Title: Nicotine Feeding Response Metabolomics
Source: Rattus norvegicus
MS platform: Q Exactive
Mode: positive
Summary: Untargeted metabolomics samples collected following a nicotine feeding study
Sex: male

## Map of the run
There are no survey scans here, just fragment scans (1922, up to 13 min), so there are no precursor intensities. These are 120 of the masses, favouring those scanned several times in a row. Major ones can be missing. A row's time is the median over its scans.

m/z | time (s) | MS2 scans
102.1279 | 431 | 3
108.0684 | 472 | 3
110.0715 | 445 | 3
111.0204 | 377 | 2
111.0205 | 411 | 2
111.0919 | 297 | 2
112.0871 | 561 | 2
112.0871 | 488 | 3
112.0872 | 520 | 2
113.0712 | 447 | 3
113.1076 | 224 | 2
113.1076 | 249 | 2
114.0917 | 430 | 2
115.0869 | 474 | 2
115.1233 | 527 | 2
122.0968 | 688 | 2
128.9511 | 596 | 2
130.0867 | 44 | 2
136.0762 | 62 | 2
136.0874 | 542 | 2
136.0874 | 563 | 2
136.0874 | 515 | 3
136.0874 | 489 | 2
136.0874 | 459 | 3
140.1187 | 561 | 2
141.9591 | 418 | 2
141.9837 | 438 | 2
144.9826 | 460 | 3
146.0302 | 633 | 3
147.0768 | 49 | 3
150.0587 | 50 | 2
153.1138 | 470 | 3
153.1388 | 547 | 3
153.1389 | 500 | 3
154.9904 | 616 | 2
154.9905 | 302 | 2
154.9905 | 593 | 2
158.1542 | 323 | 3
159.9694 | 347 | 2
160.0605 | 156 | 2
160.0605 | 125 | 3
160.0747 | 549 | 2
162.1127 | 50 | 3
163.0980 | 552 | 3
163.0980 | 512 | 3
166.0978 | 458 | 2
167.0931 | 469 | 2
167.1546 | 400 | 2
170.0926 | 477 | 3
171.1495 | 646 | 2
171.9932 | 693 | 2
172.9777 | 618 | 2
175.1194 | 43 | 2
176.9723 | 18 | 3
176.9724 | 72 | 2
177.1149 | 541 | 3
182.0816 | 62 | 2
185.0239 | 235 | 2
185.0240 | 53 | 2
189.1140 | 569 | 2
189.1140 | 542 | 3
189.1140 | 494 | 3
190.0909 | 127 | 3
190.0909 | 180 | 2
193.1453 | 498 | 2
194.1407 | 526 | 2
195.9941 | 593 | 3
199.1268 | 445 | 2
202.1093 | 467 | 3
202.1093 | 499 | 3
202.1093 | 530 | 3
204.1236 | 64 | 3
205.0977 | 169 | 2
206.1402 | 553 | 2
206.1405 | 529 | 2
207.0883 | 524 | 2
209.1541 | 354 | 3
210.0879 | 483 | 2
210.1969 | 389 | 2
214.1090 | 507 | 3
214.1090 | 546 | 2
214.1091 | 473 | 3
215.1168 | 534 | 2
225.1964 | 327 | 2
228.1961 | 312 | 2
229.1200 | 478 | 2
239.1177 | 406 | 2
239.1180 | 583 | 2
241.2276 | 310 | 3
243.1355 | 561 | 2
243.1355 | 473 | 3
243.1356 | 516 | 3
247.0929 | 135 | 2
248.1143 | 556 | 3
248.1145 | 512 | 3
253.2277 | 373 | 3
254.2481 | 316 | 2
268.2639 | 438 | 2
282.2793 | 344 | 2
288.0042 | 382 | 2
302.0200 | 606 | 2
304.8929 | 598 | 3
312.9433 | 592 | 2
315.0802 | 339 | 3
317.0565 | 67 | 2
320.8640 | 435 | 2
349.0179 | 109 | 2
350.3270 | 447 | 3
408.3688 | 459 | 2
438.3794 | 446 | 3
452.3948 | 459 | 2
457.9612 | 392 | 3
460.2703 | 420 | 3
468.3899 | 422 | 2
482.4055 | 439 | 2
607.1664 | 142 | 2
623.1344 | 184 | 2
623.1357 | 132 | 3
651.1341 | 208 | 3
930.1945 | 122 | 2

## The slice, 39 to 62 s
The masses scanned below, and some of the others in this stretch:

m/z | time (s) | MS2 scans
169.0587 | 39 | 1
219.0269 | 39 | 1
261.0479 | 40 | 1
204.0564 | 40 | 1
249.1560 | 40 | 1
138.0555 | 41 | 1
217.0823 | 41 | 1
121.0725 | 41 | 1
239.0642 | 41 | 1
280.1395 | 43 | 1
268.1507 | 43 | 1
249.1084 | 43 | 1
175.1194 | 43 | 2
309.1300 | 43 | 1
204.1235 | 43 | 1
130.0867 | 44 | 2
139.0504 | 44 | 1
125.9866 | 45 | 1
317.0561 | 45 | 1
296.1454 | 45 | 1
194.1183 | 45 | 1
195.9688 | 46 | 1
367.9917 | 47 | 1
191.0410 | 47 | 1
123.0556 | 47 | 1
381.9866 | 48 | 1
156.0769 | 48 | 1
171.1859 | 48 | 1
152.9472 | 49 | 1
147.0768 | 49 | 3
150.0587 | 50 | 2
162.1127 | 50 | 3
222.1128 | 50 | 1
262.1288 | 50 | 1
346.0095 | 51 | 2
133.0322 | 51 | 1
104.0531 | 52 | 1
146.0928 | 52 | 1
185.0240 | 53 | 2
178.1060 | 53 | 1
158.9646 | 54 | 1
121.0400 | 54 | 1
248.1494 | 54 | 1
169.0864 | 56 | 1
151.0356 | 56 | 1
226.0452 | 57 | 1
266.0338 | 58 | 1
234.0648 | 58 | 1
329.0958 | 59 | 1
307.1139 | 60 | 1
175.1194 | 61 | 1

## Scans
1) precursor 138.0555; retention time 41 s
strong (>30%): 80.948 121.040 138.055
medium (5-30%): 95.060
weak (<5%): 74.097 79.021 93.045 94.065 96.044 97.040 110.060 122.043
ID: Tentative composition C7H8NO2+.

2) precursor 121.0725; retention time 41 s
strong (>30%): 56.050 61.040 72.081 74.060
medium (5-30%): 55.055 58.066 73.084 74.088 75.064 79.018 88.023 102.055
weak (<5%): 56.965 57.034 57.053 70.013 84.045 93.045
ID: Tentative composition C2H9N4O2+. A better scan would help confirm this. Some main peaks are unassigned, so the spectrum may be mixed.

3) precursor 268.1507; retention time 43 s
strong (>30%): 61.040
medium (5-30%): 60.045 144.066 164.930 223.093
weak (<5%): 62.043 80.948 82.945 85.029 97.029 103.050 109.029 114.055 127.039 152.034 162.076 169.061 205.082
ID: Precursor loses C2H7N to 223.093. By mass alone: 144.066 C6H10NO3+, 60.045 C2H6NO+. Formula candidates: C9H22N3O6+, score 0.28.

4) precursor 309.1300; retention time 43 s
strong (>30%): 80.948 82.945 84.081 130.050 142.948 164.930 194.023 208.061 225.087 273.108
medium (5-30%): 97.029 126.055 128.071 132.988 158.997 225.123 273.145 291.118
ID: Precursor loses 2 H2O to 273.108. Composition C11H21N2O8+; not identified further. A better scan would help confirm this.

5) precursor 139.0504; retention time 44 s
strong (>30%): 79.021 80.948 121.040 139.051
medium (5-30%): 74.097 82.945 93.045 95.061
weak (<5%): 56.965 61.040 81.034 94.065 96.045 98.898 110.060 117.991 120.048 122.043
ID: Precursor loses H2O to 121.040, CO2 to 95.061, CH2O2 to 93.045. Likely Urocanic acid, O=C(O)C=Cc1cnc[nH]1 (C6H6N2O2, [M+H]+).

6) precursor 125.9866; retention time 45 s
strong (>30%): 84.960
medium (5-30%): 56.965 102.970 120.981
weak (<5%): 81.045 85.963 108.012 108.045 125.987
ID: Reads as calcium adduct ion (CaC3H4NO2+).

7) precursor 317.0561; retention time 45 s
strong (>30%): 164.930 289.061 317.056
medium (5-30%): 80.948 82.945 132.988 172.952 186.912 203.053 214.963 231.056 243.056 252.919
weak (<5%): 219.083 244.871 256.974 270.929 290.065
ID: Precursor loses CO to 289.061, C2H2O3 to 243.056, C3H2O3 to 231.056.

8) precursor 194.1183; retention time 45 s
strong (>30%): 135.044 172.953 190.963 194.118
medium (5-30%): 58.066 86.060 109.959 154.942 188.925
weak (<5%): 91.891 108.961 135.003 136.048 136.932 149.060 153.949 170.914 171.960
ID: Precursor loses C3H9N to 135.044. Composition C11H16NO2+; not identified further. A better scan would help confirm this.

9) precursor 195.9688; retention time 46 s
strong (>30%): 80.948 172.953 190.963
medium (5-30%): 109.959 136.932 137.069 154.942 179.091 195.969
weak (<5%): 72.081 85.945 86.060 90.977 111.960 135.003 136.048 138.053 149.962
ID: Likely inorganic or metal-containing ion.

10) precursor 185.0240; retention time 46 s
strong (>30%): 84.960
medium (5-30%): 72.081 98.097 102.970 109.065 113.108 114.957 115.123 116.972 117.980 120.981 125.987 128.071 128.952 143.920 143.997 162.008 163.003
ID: Likely inorganic or metal-containing ion. A better scan would help confirm this.

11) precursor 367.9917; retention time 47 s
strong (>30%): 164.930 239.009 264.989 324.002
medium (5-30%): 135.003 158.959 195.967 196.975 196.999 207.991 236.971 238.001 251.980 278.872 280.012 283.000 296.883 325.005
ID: Likely metal adduct ion.

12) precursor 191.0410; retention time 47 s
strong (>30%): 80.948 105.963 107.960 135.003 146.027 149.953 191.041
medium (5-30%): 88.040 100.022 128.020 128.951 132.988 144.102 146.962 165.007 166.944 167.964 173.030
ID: Precursor loses H2O to 173.030. By mass alone: 88.040 C3H6NO2+.

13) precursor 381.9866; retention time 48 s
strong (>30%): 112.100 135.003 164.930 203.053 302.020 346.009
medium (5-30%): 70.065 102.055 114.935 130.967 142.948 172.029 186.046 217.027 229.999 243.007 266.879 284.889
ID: Precursor loses HCl to 346.009, HPO3 to 302.020. By mass alone: 102.055 C4H8NO2+, 70.065 C4H8N+.

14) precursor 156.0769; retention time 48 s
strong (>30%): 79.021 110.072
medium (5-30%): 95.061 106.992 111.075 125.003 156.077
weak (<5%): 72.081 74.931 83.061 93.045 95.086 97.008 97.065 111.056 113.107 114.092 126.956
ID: Precursor loses CH2O2 to 110.072. Likely histidine, NC(Cc1c[nH]cn1)C(=O)O (C6H9N3O2, [M+H]+). A better scan would help confirm this.
Structure candidates for C6H9N3O2 [M+H]+, most likely first:
histidine, NC(Cc1c[nH]cn1)C(=O)O, p=88%
none of these, p=12%

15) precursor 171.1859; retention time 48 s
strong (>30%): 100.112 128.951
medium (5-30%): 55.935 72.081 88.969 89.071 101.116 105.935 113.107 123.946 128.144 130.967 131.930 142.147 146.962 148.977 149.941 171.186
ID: Peaks explained: 128.144 C8H18N+, 113.107 C6H13N2+, 100.112 C6H14N+, 72.081 C4H10N+. Ion C10H23N2+, likely [M+H]+ of C10H22N2; structure open.

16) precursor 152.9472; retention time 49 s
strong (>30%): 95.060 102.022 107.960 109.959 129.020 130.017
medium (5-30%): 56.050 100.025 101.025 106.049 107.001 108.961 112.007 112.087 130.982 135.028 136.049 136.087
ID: Not annotated.

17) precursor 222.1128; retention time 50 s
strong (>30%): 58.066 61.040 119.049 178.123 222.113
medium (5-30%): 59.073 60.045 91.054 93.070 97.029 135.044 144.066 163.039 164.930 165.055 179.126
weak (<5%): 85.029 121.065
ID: Fragment formulas: 178.123 C11H16NO+, 165.055 C9H9O3+, 135.044 C8H7O2+, 119.049 C8H7O+, 91.054 C7H7+, 58.066 C3H8N+. Composition C12H16NO3+; not identified further.

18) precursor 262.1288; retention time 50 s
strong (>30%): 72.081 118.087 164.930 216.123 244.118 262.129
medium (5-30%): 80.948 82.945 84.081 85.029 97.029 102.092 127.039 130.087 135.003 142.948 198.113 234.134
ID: Precursor loses H2O to 244.118, CH2O2 to 216.123, CH2O2 + H2O to 198.113, C5H8O4 to 130.087. Tentative composition C11H20NO6+. Class: Carboxylic acids and derivatives.
Structure candidates for C11H21NO7 [M+H-H2O]+, most likely first:
N-(1-Deoxy-1-fructosyl)valine, CC(C)C(NCC1(O)OC(CO)C(O)C1O)C(=O)O, p=17%
CC(C)C(NCC(=O)C(O)C(O)C(O)CO)C(=O)O, p=6%
none of these, p=77%

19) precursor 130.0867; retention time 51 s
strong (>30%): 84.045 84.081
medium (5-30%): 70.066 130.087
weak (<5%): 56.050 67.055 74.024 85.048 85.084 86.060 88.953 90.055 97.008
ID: Composition C6H12NO2+; not identified further.

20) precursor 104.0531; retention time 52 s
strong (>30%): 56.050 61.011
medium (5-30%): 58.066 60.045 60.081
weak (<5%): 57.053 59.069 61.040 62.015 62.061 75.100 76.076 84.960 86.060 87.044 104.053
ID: Composition C4H10NS+; not identified further. May be an in-source fragment.

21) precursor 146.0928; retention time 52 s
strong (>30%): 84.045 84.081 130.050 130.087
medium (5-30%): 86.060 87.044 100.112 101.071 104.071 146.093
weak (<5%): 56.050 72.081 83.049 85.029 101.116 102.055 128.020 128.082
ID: Ion C5H12N3O2+, likely [M+H]+ of C5H11N3O2; structure open.

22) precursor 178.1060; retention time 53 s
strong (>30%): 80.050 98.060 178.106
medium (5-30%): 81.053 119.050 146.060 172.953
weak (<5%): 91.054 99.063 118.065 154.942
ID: Likely cotinine, CN1C(=O)CCC1c1cccnc1 (C10H12N2O, [M+H]+). The selected precursor is its M+1 isotope peak.

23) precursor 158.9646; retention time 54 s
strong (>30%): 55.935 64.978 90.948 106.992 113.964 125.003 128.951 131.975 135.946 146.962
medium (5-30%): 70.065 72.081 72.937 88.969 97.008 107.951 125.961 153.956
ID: Likely salt cluster ion.

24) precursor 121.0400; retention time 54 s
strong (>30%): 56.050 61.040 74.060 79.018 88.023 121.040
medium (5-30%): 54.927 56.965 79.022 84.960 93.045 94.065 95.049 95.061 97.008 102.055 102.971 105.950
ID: Precursor loses CO to 93.045. Tentative composition C6H5N2O+. Some main peaks are unassigned, so the spectrum may be mixed.

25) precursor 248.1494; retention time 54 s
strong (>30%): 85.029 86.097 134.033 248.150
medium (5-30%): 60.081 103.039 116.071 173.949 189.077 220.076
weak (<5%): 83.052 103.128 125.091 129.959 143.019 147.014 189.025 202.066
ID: Level 3: CAR 4:0;O | C11H21NO5 | [M+H]+.

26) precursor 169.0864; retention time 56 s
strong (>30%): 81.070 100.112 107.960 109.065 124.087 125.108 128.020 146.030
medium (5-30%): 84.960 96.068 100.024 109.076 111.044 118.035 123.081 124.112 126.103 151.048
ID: Precursor loses CH2O2 to 123.081, C2H4O2 to 109.065. Tentative composition C9H13O3+. A better scan would help confirm this. Some main peaks are unassigned, so the spectrum may be mixed.

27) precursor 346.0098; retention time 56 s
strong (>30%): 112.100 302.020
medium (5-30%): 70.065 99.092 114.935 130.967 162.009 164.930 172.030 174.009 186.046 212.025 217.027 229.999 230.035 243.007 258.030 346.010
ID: Precursor loses CO2 to 302.020. By mass alone: 99.092 C5H11N2+, 70.065 C4H8N+. Often a marker: 70.065 (proline immonium); isomers are possible.

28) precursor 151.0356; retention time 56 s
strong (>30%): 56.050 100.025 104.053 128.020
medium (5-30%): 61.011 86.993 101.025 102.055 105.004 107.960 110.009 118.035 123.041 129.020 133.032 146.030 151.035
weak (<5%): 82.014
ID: Reads as magnesium adduct ion (MgC5H7N2O2+). A better scan would help confirm this.

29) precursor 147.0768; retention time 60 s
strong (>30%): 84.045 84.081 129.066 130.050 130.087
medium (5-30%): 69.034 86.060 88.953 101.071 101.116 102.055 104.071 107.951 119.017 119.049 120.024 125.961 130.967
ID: Precursor loses NH3 to 130.050, H2O to 129.066, HNCO to 104.071. Fragments: 130.050 C5H8NO3+, 129.066 C5H9N2O2+, 86.060 C4H8NO+, 84.045 C4H6NO+. Ion C5H11N2O3+, likely [M+H]+ of C5H10N2O3; structure open.
Structure candidates for C5H10N2O3 [M+H]+, most likely first:
beta-Ureidoisobutyric acid, CC(CNC(N)=O)C(=O)O, p=24%
Glutamine, NC(=O)CCC(N)C(=O)O, p=17%
none of these, p=59%

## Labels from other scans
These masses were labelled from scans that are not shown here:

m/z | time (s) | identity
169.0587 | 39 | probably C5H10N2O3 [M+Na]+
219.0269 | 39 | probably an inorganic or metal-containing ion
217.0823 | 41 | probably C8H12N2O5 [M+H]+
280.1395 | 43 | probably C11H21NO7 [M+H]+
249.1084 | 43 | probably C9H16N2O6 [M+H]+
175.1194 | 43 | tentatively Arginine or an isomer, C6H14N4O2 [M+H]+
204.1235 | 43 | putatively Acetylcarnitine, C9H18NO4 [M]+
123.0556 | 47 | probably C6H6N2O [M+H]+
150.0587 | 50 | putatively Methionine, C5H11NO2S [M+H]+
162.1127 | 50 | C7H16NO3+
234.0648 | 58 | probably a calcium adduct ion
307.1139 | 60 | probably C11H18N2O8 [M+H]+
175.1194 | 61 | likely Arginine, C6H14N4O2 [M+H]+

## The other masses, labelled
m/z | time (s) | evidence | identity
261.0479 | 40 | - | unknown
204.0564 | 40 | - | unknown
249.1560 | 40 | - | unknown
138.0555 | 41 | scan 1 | tentatively C7H8NO2+
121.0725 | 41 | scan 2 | tentatively C2H9N4O2+ (the spectrum may be mixed)
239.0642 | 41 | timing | probably [M+Na]+ of the molecule that gives 217.0823 (C8H12N2O5)
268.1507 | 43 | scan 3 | unknown
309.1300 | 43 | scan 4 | probably C11H21N2O8+
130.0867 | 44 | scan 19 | C6H12NO2+
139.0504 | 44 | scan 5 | likely Urocanic acid, C6H6N2O2 [M+H]+
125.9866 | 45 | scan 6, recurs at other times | probably a calcium adduct ion (perhaps background, or a peak's tail)
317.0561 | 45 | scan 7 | unknown
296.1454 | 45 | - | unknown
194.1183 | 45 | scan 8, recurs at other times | probably C11H16NO2+ (perhaps background, or a peak's tail)
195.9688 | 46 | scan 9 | probably an inorganic or metal-containing ion
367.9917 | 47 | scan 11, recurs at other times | probably a metal adduct ion (perhaps background, or a peak's tail)
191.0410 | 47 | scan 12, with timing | probably [M+2Na-H]+ of the molecule that gives 147.0768 (C5H10N2O3)
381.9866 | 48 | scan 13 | unknown
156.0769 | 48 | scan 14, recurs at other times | likely histidine, C6H9N3O2 [M+H]+ (perhaps background, or a peak's tail)
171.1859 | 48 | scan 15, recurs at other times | probably C10H22N2 [M+H]+ (perhaps background, or a peak's tail)
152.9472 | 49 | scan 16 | unknown
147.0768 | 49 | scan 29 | probably C5H10N2O3 [M+H]+
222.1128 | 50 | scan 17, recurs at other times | C12H16NO3+ (perhaps background, or a peak's tail)
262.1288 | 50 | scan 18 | tentatively C11H20NO6+
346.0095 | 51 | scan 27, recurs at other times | unknown (perhaps background, or a peak's tail)
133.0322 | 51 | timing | probably [M+H-NH3]+ of the molecule that gives 150.0587 (putatively Methionine)
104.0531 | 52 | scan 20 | C4H10NS+
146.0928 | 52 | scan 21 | probably C5H11N3O2 [M+H]+
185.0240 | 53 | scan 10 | probably an inorganic or metal-containing ion
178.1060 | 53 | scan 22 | perhaps an isotope peak of C10H13N2O+
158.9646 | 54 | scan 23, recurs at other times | probably a salt cluster ion (perhaps background, or a peak's tail)
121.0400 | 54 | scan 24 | tentatively C6H5N2O+ (the spectrum may be mixed)
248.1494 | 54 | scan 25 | CAR 4:0;O, C11H21NO5 [M+H]+
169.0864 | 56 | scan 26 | tentatively C9H13O3+ (the spectrum may be mixed)
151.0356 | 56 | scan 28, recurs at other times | probably a magnesium adduct ion (perhaps background, or a peak's tail)
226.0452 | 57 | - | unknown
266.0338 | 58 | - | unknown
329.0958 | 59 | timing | probably [M+Na]+ of the molecule that gives 307.1139 (C11H18N2O8)

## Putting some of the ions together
- At 41 s, 2 masses probably come from one molecule, C8H12N2O5: 217.0823 [M+H]+ and 239.0642 [M+Na]+.
- At 49 s, 2 masses probably come from one molecule, C5H10N2O3: 147.0768 [M+H]+ and 191.0410 [M+2Na-H]+.
- At 50 s, 2 masses probably come from one molecule, putatively Methionine (C5H11NO2S): 150.0587 [M+H]+ and 133.0322 [M+H-NH3]+.
- At 60 s, 2 masses probably come from one molecule, C11H18N2O8: 307.1139 [M+H]+ and 329.0958 [M+Na]+.